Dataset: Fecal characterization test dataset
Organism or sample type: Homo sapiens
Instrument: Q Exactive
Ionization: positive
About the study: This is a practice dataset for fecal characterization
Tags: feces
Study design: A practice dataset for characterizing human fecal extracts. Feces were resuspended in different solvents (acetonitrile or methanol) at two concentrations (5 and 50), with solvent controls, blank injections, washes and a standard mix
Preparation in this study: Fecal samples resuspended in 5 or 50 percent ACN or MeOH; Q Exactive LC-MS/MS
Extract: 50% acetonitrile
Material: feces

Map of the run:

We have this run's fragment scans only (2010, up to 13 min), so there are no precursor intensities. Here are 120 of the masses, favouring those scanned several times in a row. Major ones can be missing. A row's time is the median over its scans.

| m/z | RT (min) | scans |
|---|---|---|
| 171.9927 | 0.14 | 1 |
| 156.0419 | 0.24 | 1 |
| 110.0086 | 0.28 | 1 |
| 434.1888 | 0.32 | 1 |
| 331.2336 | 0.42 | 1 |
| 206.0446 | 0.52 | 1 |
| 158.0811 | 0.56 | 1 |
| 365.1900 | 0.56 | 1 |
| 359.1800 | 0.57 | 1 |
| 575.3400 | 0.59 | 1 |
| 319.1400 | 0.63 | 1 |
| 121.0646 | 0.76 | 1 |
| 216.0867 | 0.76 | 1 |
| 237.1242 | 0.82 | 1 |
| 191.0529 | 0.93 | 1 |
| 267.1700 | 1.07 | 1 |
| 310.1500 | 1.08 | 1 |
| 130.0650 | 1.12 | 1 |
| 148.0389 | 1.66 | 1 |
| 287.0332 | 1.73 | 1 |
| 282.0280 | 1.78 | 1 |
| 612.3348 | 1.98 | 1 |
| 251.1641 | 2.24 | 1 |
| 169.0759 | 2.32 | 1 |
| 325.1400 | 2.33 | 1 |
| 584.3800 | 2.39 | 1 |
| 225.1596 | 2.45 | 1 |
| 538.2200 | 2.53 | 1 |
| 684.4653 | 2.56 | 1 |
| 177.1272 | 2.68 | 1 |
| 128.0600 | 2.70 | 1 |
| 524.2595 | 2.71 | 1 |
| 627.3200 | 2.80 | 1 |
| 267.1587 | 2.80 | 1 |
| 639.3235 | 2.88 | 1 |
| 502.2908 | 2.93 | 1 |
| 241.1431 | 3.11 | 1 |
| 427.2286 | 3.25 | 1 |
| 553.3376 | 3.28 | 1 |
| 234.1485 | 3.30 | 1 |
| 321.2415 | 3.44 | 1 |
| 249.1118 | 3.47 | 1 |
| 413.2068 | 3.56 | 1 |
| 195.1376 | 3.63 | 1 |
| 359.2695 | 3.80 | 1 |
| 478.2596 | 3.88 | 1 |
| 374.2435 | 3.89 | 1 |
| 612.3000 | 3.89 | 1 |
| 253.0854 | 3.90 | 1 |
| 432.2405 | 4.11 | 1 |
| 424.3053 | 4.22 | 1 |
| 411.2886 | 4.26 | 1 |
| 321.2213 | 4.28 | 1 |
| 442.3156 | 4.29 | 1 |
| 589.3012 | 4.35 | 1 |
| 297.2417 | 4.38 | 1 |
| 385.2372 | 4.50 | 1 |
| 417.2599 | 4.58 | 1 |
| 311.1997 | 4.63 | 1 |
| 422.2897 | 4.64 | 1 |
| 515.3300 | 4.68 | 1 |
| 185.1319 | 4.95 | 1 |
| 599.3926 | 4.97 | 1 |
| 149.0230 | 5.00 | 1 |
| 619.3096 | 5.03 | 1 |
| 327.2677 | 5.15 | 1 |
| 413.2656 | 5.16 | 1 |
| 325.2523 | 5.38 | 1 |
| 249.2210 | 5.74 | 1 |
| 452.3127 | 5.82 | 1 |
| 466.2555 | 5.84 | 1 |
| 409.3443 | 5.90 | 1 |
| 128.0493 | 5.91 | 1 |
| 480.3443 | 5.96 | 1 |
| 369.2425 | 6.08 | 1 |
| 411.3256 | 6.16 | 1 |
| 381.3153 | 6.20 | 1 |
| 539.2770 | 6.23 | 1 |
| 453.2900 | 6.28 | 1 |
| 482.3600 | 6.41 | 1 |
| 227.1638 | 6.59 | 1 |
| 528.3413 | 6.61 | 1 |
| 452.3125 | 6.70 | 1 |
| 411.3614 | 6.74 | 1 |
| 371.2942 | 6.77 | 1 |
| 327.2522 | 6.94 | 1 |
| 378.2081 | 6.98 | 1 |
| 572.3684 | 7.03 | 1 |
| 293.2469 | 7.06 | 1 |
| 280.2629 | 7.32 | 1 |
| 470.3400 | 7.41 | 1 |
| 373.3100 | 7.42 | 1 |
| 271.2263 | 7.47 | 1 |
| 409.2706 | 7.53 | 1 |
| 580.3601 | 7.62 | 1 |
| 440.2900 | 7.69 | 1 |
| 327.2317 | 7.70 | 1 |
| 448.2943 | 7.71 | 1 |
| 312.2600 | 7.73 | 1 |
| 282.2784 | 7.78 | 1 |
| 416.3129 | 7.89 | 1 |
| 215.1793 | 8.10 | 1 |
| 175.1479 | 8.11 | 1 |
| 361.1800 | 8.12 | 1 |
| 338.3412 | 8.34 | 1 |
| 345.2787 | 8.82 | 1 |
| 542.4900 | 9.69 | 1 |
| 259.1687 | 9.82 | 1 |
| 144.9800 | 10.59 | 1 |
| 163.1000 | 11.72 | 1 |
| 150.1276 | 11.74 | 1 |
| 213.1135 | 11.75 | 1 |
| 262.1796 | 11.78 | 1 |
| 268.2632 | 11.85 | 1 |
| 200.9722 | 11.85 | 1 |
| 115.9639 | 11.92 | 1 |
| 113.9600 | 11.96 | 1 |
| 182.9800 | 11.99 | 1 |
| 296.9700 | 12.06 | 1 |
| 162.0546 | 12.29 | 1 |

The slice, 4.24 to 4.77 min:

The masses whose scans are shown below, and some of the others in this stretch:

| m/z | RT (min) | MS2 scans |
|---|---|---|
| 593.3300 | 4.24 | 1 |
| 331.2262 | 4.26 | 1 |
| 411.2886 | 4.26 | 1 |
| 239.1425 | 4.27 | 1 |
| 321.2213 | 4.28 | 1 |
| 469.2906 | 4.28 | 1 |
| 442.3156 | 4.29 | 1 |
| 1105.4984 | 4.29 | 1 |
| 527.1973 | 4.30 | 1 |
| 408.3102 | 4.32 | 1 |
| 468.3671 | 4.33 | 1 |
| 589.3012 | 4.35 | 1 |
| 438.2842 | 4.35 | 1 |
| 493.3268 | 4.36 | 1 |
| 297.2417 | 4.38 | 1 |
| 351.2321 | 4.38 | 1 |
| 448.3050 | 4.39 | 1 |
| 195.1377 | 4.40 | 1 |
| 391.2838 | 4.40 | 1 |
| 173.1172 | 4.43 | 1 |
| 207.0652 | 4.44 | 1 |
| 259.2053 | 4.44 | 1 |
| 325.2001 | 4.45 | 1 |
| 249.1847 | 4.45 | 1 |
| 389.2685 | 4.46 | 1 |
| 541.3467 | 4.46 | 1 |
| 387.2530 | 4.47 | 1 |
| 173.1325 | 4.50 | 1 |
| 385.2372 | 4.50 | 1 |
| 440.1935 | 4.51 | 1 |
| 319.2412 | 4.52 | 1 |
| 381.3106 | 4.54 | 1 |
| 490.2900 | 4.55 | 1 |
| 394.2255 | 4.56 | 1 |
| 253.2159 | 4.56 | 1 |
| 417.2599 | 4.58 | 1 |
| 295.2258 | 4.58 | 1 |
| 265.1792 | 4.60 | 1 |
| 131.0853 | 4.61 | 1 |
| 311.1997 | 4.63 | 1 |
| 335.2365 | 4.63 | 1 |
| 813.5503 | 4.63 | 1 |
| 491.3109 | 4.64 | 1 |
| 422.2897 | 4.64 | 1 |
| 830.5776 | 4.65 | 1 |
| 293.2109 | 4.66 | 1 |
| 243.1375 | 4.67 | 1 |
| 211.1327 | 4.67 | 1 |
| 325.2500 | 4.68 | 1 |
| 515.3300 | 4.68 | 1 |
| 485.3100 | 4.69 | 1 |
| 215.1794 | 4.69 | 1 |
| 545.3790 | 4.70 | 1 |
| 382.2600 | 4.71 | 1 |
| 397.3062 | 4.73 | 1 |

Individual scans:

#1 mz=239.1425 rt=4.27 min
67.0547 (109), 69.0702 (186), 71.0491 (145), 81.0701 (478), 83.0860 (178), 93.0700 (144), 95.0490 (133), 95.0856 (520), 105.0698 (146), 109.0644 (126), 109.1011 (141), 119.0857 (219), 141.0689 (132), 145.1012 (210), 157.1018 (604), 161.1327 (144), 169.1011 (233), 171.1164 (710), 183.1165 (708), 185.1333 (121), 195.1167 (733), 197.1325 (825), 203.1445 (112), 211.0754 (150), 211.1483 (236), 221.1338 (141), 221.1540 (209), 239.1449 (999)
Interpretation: Tentative composition C17H19O+. Estimated probability 0.90.
Assigned peaks: 67.0547 C5H7+ | 69.0702 C5H9+ | 71.0491 C4H7O+ | 81.0701 C6H9+ | 83.0860 C6H11+ | 93.0700 C7H9+ | 95.0490 C6H7O+ | 95.0856 C7H11+ | 105.0698 C8H9+ | 109.0644 C7H9O+ | 109.1011 C8H13+ | 119.0857 C9H11+ | 141.0689 C11H9+ | 145.1012 C11H13+ | 157.1018 C12H13+ | 169.1011 C13H13+ | 171.1164 C13H15+ | 183.1165 C14H15+ | 185.1333 C14H17+ | 195.1167 C15H15+ | 197.1325 C15H17+ | 211.1483 C16H19+ | 239.1449 C17H19O+ (precursor)

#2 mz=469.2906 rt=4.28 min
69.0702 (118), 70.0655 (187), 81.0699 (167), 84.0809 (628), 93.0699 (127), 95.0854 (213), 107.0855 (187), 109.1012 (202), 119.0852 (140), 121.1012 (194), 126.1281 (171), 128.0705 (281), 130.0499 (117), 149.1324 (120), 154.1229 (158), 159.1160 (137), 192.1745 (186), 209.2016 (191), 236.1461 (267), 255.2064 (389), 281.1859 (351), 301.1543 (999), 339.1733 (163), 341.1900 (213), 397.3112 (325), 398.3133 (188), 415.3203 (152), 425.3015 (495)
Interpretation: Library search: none. No formula scored well. Losses from the precursor: CO2 to 425.3015. Small ions: 154.1229 C9H16NO+, 149.1324 C11H17+, 130.0499 C5H8NO3+, 128.0705 C6H10NO2+, 126.1281 C8H16N+, 121.1012 C9H13+, 119.0852 C9H11+, 109.1012 C8H13+, 107.0855 C8H11+, 95.0854 C7H11+, 93.0699 C7H9+, 84.0809 C5H10N+, 81.0699 C6H9+, 70.0655 C4H8N+, 69.0702 C5H9+.

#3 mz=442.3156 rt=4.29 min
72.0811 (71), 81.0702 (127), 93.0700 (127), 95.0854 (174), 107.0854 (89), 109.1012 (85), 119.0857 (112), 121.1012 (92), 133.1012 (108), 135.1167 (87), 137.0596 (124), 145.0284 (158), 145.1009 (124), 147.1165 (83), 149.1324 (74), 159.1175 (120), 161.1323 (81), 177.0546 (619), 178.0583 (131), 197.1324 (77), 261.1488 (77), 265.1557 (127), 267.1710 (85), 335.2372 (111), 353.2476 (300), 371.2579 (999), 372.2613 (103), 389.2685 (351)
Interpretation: [M+NH4]+ of C24H40O6; a weak lead is alpha-Phocaecholic acid, CC(CC(O)C(=O)O)C1CCC2C3C(O)CC4CC(O)CCC4(C)C3CC(O)C12C or something close to it. Estimated probability 0.51. Class: Steroids and steroid derivatives.
Assigned peaks: 81.0702 C6H9+ | 93.0700 C7H9+ | 95.0854 C7H11+ | 107.0854 C8H11+ | 109.1012 C8H13+ | 119.0857 C9H11+ | 121.1012 C9H13+ | 133.1012 C10H13+ | 135.1167 C10H15+ | 137.0596 C8H9O2+ | 145.0284 C9H5O2+ | 145.1009 C11H13+ | 147.1165 C11H15+ | 149.1324 C11H17+ | 159.1175 C12H15+ | 161.1323 C12H17+ | 177.0546 C10H9O3+ | 197.1324 C15H17+ | 353.2476 C24H33O2+ | 371.2579 C24H35O3+ | 389.2685 C24H37O4+
Possible structures for C24H40O6 [M+NH4]+ (probability): alpha-Phocaecholic acid, CC(CC(O)C(=O)O)C1CCC2C3C(O)CC4CC(O)CCC4(C)C3CC(O)C12C 0.29 | CC(CC(O)C(=O)O)C1CC(O)C2C3C(O)CC4CC(O)CCC4(C)C3CCC12C 0.11 | 1b,3a,7b-Trihydroxy-5b-cholanoic acid, CC12CCC3C(C(O)CC4CC(O)CC(O)C43C)C1CCC2C(O)CCCC(=O)O 0.08 | CC(CCC(=O)O)C1CCC2C3C(O)CC4CC(O)CCC4(CO)C3CC(O)C12C 0.04 | CC(CCC(=O)O)C1(O)CCC2C3C(O)CC4CC(O)CCC4(C)C3CC(O)C21C 0.03 | something else 0.45

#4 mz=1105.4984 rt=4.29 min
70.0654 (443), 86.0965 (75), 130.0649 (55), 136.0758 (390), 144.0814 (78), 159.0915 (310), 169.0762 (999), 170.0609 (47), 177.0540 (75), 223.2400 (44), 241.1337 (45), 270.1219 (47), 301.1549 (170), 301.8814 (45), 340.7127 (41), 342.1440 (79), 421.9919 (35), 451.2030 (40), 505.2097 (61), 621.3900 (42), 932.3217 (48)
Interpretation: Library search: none. No formula scored well. Small ions: 159.0915 C10H11N2+, 144.0814 C10H10N+, 136.0758 C8H10NO+, 130.0649 C9H8N+, 86.0965 C5H12N+, 70.0654 C4H8N+.

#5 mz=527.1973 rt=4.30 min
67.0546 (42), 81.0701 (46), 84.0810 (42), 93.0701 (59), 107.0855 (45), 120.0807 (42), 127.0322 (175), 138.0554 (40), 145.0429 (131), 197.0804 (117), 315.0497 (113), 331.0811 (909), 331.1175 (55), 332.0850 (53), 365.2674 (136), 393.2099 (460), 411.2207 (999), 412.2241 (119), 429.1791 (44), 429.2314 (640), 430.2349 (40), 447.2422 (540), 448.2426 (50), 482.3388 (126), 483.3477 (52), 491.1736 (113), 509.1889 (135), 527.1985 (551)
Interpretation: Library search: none. No formula scored well. Losses from the precursor: H2O to 509.1889, SO3 to 447.2422. Small ions: 93.0701 C7H9+.

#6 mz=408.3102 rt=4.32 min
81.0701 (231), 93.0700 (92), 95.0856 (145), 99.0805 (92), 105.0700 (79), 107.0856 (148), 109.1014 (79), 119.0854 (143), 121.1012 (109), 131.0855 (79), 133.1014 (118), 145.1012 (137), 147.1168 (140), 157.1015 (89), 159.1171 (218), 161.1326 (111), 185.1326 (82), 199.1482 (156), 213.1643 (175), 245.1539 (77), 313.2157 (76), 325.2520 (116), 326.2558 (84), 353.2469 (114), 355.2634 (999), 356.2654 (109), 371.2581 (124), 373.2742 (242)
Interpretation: The ion is C24H42NO4+. Estimated probability 1.00. Class: Steroids and steroid derivatives.
Assigned peaks: 81.0701 C6H9+ | 93.0700 C7H9+ | 95.0856 C7H11+ | 99.0805 C6H11O+ | 105.0700 C8H9+ | 107.0856 C8H11+ | 109.1014 C8H13+ | 119.0854 C9H11+ | 121.1012 C9H13+ | 131.0855 C10H11+ | 133.1014 C10H13+ | 145.1012 C11H13+ | 147.1168 C11H15+ | 157.1015 C12H13+ | 159.1171 C12H15+ | 161.1326 C12H17+ | 185.1326 C14H17+ | 199.1482 C15H19+ | 213.1643 C16H21+ | 313.2157 C21H29O2+ | 325.2520 C23H33O+ | 355.2634 C24H35O2+ | 373.2742 C24H37O3+
Possible structures for C24H38O4 [M+NH4]+ (probability): Apocholic acid, CC(CCC(=O)O)C1CCC2=C3CCC4CC(O)CCC4(C)C3CC(O)C21C 0.37 | 7alpha-hydroxy-3-oxo-5beta-cholan-24-oate, CC(CCC(=O)O)C1CCC2C3C(O)CC4CC(=O)CCC4(C)C3CCC12C 0.07 | something else 0.56

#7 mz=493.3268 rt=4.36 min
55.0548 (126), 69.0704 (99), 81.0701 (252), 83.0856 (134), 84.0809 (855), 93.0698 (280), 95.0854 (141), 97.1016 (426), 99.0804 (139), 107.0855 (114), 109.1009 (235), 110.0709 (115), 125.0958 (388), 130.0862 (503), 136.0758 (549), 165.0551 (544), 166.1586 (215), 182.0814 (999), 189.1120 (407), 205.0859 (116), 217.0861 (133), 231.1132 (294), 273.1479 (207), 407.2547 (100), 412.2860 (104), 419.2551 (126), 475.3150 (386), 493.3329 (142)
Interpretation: The ion is C27H45N2O6+. Estimated probability 0.96.
Assigned peaks: 55.0548 C4H7+ | 69.0704 C5H9+ | 81.0701 C6H9+ | 83.0856 C6H11+ | 84.0809 C5H10N+ | 93.0698 C7H9+ | 95.0854 C7H11+ | 97.1016 C7H13+ | 99.0804 C6H11O+ | 107.0855 C8H11+ | 109.1009 C8H13+ | 125.0958 C8H13O+ | 130.0862 C6H12NO2+ | 136.0758 C8H10NO+ | 165.0551 C9H9O3+ | 166.1586 C11H20N+ | 182.0814 C9H12NO3+ | 189.1120 C9H17O4+ | 205.0859 C12H13O3+ | 217.0861 C13H13O3+ | 231.1132 C13H15N2O2+ | 273.1479 C17H21O3+ | 407.2547 C22H35N2O5+ | 412.2860 C26H38NO3+ | 419.2551 C23H35N2O5+ | 475.3150 C27H43N2O5+ | 493.3329 C27H45N2O6+ (precursor)

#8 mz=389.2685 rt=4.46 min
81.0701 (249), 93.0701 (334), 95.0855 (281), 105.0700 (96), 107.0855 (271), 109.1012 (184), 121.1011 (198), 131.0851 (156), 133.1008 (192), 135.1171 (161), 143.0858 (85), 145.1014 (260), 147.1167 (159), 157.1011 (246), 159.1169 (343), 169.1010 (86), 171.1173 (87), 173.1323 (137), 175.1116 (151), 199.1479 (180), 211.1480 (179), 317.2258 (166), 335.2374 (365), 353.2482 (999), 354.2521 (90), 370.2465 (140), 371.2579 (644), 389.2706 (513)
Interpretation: Ion C24H37O4+, likely [M+H-2H2O]+ of C24H40O6; structure open. Estimated probability 0.81. Class: Steroids and steroid derivatives.
Assigned peaks: 81.0701 C6H9+ | 93.0701 C7H9+ | 95.0855 C7H11+ | 105.0700 C8H9+ | 107.0855 C8H11+ | 109.1012 C8H13+ | 121.1011 C9H13+ | 131.0851 C10H11+ | 133.1008 C10H13+ | 135.1171 C10H15+ | 143.0858 C11H11+ | 145.1014 C11H13+ | 147.1167 C11H15+ | 157.1011 C12H13+ | 159.1169 C12H15+ | 169.1010 C13H13+ | 171.1173 C13H15+ | 173.1323 C13H17+ | 175.1116 C12H15O+ | 199.1479 C15H19+ | 211.1480 C16H19+ | 317.2258 C24H29+ | 335.2374 C24H31O+ | 353.2482 C24H33O2+ | 371.2579 C24H35O3+ | 389.2706 C24H37O4+ (precursor)
Possible structures (probability): 3beta,7alpha,12alpha-Trihydroxychol-5-en-24-oic Acid, CC(CCC(=O)O)C1CCC2C3C(O)C=C4CC(O)CCC4(C)C3CC(O)C12C as [M+H-H2O]+ 0.11 | CC(CCC(=O)O)C1CCC2C3C(O)C(O)C4CC(O)CCC4(C)C3CC(O)C12C as [M+H-2H2O]+ 0.05 | CC(CCC(=O)O)C1CCC2C3C(=O)C(O)C4CC(O)CCC4(C)C3CCC12C as [M+H-H2O]+ 0.04 | something else 0.80

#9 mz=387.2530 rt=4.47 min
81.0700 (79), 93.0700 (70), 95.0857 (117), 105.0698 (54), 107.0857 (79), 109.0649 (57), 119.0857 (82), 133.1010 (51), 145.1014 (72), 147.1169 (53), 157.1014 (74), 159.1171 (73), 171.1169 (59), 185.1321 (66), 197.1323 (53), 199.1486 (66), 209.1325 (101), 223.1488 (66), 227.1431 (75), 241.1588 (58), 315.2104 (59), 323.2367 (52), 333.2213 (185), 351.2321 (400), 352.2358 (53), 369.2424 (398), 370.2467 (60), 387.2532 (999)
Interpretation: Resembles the [M+H-2H2O]+ spectrum of 3alpha,6beta,7beta,12alpha-Tetrahydroxy-5beta-cholan-24-oic Acid (CC(CCC(=O)O)C1CCC2C3C(O)C(O)C4CC(O)CCC4(C)C3CC(O)C12C, m/z 389.2686); the precursor differs by -H2. 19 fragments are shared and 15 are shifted. Ion formula C24H35O4+. The link is tentative.
Assigned peaks: 93.0700 C7H9+ | 95.0857 C7H11+ | 105.0698 C8H9+ | 107.0857 C8H11+ | 119.0857 C9H11+ | 133.1010 C10H13+ | 145.1014 C11H13+ | 147.1169 C11H15+ | 157.1014 C12H13+ | 159.1171 C12H15+ | 171.1169 C13H15+ | 185.1321 C14H17+ | 197.1323 C15H17+ | 199.1486 C15H19+ | 209.1325 C16H17+ | 223.1488 C17H19+ | 227.1431 C16H19O+ | 241.1588 C17H21O+ | 315.2104 C24H27+ | 323.2367 C23H31O+ | 333.2213 C24H29O+ | 351.2321 C24H31O2+ | 369.2424 C24H33O3+ | 387.2532 C24H35O4+ (precursor)

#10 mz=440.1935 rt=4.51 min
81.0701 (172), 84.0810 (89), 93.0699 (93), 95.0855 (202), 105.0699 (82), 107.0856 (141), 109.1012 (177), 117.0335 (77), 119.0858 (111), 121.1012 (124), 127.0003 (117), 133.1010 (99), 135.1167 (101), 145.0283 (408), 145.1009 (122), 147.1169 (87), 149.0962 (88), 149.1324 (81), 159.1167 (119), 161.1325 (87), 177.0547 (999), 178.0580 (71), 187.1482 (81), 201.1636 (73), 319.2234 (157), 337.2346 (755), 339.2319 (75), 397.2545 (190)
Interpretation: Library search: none. Ranked ion formulas (unconfirmed): C20H31N3O6P+ 0.20. Small ions: 161.1325 C12H17+, 159.1167 C12H15+, 149.1324 C11H17+, 149.0962 C10H13O+, 147.1169 C11H15+, 145.1009 C11H13+, 135.1167 C10H15+, 133.1010 C10H13+, 121.1012 C9H13+, 119.0858 C9H11+, 109.1012 C8H13+, 107.0856 C8H11+, 105.0699 C8H9+, 95.0855 C7H11+, 93.0699 C7H9+, 84.0810 C5H10N+, 81.0701 C6H9+.

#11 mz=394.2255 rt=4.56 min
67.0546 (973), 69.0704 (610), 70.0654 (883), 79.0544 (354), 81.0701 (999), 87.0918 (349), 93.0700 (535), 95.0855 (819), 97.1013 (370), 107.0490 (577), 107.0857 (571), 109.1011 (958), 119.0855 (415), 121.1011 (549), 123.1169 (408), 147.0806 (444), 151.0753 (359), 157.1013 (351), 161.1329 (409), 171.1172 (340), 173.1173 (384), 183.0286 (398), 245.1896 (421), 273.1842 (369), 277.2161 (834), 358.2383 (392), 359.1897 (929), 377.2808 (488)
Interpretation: Tentative composition C18H36NO6S+. Another ion of the same compound would help confirm this. Estimated probability 0.84.
Assigned peaks: 67.0546 C5H7+ | 69.0704 C5H9+ | 79.0544 C6H7+ | 81.0701 C6H9+ | 93.0700 C7H9+ | 95.0855 C7H11+ | 97.1013 C7H13+ | 107.0490 C7H7O+ | 107.0857 C8H11+ | 109.1011 C8H13+ | 119.0855 C9H11+ | 121.1011 C9H13+ | 123.1169 C9H15+ | 147.0806 C10H11O+ | 151.0753 C9H11O2+ | 157.1013 C12H13+ | 161.1329 C12H17+ | 171.1172 C13H15+ | 173.1173 C9H17O3+ | 183.0286 C8H7O5+ | 245.1896 C17H25O+ | 359.1897 C18H31O5S+

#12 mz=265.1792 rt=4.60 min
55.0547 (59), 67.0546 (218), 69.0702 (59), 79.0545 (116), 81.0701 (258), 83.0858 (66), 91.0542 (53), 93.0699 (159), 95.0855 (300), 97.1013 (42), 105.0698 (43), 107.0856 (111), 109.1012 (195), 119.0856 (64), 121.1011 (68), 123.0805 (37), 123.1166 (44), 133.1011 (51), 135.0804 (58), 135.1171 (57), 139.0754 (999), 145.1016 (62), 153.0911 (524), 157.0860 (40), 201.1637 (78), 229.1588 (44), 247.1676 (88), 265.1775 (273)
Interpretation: The ion is C16H25O3+. Estimated probability 1.00.
Assigned peaks: 55.0547 C4H7+ | 67.0546 C5H7+ | 69.0702 C5H9+ | 79.0545 C6H7+ | 81.0701 C6H9+ | 83.0858 C6H11+ | 91.0542 C7H7+ | 93.0699 C7H9+ | 95.0855 C7H11+ | 97.1013 C7H13+ | 105.0698 C8H9+ | 107.0856 C8H11+ | 109.1012 C8H13+ | 119.0856 C9H11+ | 121.1011 C9H13+ | 123.1166 C9H15+ | 133.1011 C10H13+ | 135.0804 C9H11O+ | 135.1171 C10H15+ | 139.0754 C8H11O2+ | 145.1016 C11H13+ | 153.0911 C9H13O2+ | 201.1637 C15H21+ | 229.1588 C16H21O+ | 265.1775 C16H25O3+ (precursor)

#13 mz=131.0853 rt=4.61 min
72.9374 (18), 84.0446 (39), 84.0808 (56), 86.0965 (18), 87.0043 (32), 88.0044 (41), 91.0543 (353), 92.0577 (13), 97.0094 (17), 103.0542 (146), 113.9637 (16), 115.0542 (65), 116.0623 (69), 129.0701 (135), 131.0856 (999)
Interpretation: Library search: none. No formula scored well. Losses from the precursor: C2H4 to 103.0542. Small ions: 129.0701 C10H9+, 115.0542 C9H7+, 103.0542 C8H7+, 91.0543 C7H7+.

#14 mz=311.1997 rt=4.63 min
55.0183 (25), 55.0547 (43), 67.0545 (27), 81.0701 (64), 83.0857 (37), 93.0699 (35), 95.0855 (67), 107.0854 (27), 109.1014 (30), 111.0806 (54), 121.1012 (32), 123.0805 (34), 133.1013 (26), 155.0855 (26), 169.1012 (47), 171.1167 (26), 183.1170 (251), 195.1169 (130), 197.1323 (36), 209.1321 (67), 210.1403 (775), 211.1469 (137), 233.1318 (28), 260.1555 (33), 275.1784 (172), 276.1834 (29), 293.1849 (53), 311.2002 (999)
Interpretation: The ion is C21H27O2+. Estimated probability 0.93.
Assigned peaks: 55.0547 C4H7+ | 81.0701 C6H9+ | 83.0857 C6H11+ | 93.0699 C7H9+ | 95.0855 C7H11+ | 111.0806 C7H11O+ | 121.1012 C9H13+ | 123.0805 C8H11O+ | 169.1012 C13H13+ | 183.1170 C14H15+ | 195.1169 C15H15+ | 197.1323 C15H17+ | 209.1321 C16H17+ | 210.1403 C16H18+• | 275.1784 C21H23+ | 311.2002 C21H27O2+ (precursor)

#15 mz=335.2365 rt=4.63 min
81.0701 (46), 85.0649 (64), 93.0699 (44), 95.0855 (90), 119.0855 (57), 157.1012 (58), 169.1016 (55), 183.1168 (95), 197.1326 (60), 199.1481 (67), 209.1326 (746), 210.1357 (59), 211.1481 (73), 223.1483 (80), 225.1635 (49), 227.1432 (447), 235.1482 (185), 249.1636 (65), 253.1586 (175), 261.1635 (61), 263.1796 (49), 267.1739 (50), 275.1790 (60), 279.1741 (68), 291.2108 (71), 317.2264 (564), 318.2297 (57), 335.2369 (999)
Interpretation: Tentative composition C24H31O+. Estimated probability 0.85.
Assigned peaks: 81.0701 C6H9+ | 85.0649 C5H9O+ | 93.0699 C7H9+ | 95.0855 C7H11+ | 119.0855 C9H11+ | 157.1012 C12H13+ | 169.1016 C13H13+ | 183.1168 C14H15+ | 197.1326 C15H17+ | 199.1481 C15H19+ | 209.1326 C16H17+ | 211.1481 C16H19+ | 223.1483 C17H19+ | 225.1635 C17H21+ | 227.1432 C16H19O+ | 235.1482 C18H19+ | 249.1636 C19H21+ | 253.1586 C18H21O+ | 261.1635 C20H21+ | 263.1796 C20H23+ | 267.1739 C19H23O+ | 275.1790 C21H23+ | 279.1741 C20H23O+ | 291.2108 C22H27+ | 317.2264 C24H29+ | 335.2369 C24H31O+ (precursor)

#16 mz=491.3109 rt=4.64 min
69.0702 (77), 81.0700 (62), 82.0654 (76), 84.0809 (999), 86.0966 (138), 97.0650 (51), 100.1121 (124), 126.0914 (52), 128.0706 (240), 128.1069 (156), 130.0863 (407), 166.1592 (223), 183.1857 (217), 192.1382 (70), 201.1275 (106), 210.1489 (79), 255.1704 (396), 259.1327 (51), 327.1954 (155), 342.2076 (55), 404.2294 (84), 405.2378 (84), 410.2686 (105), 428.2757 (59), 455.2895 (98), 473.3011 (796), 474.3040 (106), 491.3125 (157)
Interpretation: Tentative composition C27H43N2O6+. Estimated probability 0.77.
Assigned peaks: 69.0702 C5H9+ | 81.0700 C6H9+ | 82.0654 C5H8N+ | 84.0809 C5H10N+ | 86.0966 C5H12N+ | 97.0650 C6H9O+ | 100.1121 C6H14N+ | 126.0914 C7H12NO+ | 128.0706 C6H10NO2+ | 128.1069 C7H14NO+ | 130.0863 C6H12NO2+ | 166.1592 C11H20N+ | 183.1857 C11H23N2+ | 192.1382 C12H18NO+ | 201.1275 C14H17O+ | 210.1489 C12H20NO2+ | 255.1704 C13H23N2O3+ | 259.1327 C16H19O3+ | 327.1954 C21H27O3+ | 342.2076 C21H28NO3+ | 405.2378 C22H33N2O5+ | 410.2686 C26H36NO3+ | 455.2895 C27H39N2O4+ | 473.3011 C27H41N2O5+ | 491.3125 C27H43N2O6+ (precursor)

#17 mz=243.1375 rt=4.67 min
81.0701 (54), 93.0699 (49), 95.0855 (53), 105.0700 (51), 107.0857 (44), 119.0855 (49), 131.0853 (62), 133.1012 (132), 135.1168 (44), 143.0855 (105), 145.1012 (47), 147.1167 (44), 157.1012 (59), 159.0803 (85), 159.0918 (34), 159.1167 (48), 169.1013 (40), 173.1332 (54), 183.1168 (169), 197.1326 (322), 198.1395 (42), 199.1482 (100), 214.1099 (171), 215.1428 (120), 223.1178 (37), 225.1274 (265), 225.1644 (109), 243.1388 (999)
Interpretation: The ion is C16H19O2+. Estimated probability 1.00.
Assigned peaks: 81.0701 C6H9+ | 93.0699 C7H9+ | 95.0855 C7H11+ | 105.0700 C8H9+ | 107.0857 C8H11+ | 119.0855 C9H11+ | 131.0853 C10H11+ | 133.1012 C10H13+ | 135.1168 C10H15+ | 143.0855 C11H11+ | 145.1012 C11H13+ | 147.1167 C11H15+ | 157.1012 C12H13+ | 159.0803 C11H11O+ | 159.1167 C12H15+ | 169.1013 C13H13+ | 173.1332 C13H17+ | 183.1168 C14H15+ | 197.1326 C15H17+ | 198.1395 C15H18+• | 199.1482 C15H19+ | 215.1428 C15H19O+ | 225.1274 C16H17O+ | 243.1388 C16H19O2+ (precursor)

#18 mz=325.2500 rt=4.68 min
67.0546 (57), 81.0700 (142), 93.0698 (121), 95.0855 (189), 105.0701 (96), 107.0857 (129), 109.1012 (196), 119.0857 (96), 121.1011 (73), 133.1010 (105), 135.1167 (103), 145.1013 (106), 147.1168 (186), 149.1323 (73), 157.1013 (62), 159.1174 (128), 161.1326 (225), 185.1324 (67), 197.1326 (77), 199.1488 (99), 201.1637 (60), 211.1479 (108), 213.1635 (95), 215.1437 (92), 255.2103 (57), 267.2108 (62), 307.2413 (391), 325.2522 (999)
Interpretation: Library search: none. No formula scored well. Small ions: 161.1326 C12H17+, 159.1174 C12H15+, 149.1323 C11H17+, 147.1168 C11H15+, 145.1013 C11H13+, 135.1167 C10H15+, 133.1010 C10H13+, 121.1011 C9H13+, 119.0857 C9H11+, 109.1012 C8H13+, 107.0857 C8H11+, 105.0701 C8H9+, 95.0855 C7H11+, 93.0698 C7H9+, 81.0700 C6H9+, 67.0546 C5H7+.

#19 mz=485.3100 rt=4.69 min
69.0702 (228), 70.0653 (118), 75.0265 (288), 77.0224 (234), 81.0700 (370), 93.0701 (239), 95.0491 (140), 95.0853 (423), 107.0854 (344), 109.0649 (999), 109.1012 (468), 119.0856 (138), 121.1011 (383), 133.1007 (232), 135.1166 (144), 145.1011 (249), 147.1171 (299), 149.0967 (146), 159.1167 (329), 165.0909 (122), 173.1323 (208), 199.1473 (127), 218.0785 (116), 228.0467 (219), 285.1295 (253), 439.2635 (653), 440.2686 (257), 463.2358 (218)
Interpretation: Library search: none. No formula scored well. Small ions: 173.1323 C13H17+, 159.1167 C12H15+, 149.0967 C10H13O+, 147.1171 C11H15+, 145.1011 C11H13+, 135.1166 C10H15+, 133.1007 C10H13+, 121.1011 C9H13+, 119.0856 C9H11+, 109.1012 C8H13+, 109.0649 C7H9O+, 107.0854 C8H11+, 95.0853 C7H11+, 95.0491 C6H7O+, 93.0701 C7H9+, 81.0700 C6H9+, 70.0653 C4H8N+, 69.0702 C5H9+.

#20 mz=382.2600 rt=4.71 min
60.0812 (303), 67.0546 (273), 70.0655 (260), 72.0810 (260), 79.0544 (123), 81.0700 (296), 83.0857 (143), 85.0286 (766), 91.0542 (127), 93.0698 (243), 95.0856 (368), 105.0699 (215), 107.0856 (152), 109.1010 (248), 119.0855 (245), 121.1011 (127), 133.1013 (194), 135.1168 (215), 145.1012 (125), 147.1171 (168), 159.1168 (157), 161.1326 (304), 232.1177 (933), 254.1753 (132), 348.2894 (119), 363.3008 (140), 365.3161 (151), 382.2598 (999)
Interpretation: Level 3: CAR 14:3;O | C21H35NO5 | [M+H]+.
Assigned peaks: 60.0812 C3H10N+ | 67.0546 C5H7+ | 70.0655 C4H8N+ | 72.0810 C4H10N+ | 79.0544 C6H7+ | 81.0700 C6H9+ | 83.0857 C6H11+ | 85.0286 C4H5O2+ | 91.0542 C7H7+ | 93.0698 C7H9+ | 95.0856 C7H11+ | 105.0699 C8H9+ | 107.0856 C8H11+ | 109.1010 C8H13+ | 119.0855 C9H11+ | 121.1011 C9H13+ | 133.1013 C10H13+ | 135.1168 C10H15+ | 145.1012 C11H13+ | 147.1171 C11H15+ | 159.1168 C12H15+ | 161.1326 C12H17+ | 232.1177 C10H18NO5+ | 254.1753 C14H24NO3+ | 382.2598 C21H36NO5+ (precursor)

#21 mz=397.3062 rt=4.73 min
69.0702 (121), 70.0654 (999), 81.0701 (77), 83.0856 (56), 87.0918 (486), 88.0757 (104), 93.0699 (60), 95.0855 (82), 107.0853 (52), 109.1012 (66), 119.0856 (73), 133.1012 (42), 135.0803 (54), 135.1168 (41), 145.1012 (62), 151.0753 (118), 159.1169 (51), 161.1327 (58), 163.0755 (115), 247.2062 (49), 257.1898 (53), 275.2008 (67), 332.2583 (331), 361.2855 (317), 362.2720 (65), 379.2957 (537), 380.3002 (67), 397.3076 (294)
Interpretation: Tentative composition C22H41N2O4+. Estimated probability 0.73.
Assigned peaks: 69.0702 C5H9+ | 70.0654 C4H8N+ | 81.0701 C6H9+ | 83.0856 C6H11+ | 87.0918 C4H11N2+ | 88.0757 C4H10NO+ | 93.0699 C7H9+ | 95.0855 C7H11+ | 107.0853 C8H11+ | 109.1012 C8H13+ | 119.0856 C9H11+ | 133.1012 C10H13+ | 135.0803 C9H11O+ | 135.1168 C10H15+ | 145.1012 C11H13+ | 151.0753 C9H11O2+ | 159.1169 C12H15+ | 161.1327 C12H17+ | 163.0755 C10H11O2+ | 247.2062 C17H27O+ | 332.2583 C21H34NO2+ | 361.2855 C22H37N2O2+ | 379.2957 C22H39N2O3+ | 397.3076 C22H41N2O4+ (precursor)

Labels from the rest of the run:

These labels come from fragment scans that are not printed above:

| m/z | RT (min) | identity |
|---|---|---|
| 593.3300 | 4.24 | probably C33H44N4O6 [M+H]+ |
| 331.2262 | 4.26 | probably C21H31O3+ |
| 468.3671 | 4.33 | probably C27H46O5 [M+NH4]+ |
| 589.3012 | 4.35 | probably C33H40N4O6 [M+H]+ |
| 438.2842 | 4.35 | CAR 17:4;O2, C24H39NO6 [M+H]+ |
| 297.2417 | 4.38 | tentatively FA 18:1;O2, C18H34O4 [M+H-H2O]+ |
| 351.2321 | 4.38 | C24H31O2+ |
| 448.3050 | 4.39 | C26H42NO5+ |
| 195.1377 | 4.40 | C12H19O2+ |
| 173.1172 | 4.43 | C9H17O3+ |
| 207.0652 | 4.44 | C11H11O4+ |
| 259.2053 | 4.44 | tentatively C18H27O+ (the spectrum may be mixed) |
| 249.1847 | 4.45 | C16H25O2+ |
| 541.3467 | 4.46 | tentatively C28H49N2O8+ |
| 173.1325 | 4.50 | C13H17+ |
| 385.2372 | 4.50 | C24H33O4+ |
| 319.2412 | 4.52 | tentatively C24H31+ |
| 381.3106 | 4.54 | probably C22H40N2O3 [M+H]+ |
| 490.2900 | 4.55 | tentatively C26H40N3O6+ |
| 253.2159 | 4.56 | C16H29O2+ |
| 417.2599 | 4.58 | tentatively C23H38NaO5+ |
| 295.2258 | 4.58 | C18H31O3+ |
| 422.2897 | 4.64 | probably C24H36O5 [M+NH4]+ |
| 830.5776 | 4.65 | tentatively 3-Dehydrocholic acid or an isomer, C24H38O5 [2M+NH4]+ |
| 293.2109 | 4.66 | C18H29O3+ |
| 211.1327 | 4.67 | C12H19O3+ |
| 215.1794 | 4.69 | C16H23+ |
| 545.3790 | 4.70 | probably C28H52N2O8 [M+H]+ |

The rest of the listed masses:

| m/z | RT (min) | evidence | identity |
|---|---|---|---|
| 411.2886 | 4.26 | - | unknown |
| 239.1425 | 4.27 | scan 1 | tentatively C17H19O+ |
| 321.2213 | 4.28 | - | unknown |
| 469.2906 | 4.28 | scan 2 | unknown |
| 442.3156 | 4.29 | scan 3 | tentatively alpha-Phocaecholic acid or an isomer, C24H40O6 [M+NH4]+ |
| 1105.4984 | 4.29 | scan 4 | unknown |
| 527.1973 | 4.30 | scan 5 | unknown |
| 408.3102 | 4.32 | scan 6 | C24H42NO4+ |
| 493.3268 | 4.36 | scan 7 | C27H45N2O6+ |
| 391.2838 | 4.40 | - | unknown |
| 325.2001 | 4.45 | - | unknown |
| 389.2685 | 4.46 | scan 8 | probably C24H40O6 [M+H-2H2O]+ |
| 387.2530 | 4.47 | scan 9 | C24H35O4+ |
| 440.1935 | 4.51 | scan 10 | unknown |
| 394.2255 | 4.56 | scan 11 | tentatively C18H36NO6S+ |
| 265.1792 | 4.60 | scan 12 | C16H25O3+ |
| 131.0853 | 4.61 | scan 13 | unknown |
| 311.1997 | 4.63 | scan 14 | C21H27O2+ |
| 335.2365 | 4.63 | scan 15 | tentatively C24H31O+ |
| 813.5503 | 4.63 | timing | probably [2M+H]+ of the molecule that gives 830.5776 (tentatively 3-Dehydrocholic acid or an isomer) |
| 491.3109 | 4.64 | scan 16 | tentatively C27H43N2O6+ |
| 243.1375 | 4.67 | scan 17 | C16H19O2+ |
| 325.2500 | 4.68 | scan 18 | unknown |
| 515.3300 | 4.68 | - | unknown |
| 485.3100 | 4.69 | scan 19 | unknown |
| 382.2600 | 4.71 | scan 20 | CAR 14:3;O, C21H35NO5 [M+H]+ |
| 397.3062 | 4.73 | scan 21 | tentatively C22H41N2O4+ |

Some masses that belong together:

- At 4.65 min, 2 masses probably come from one molecule, tentatively 3-Dehydrocholic acid or an isomer (C24H38O5): 830.5776 [2M+NH4]+ and 813.5503 [2M+H]+.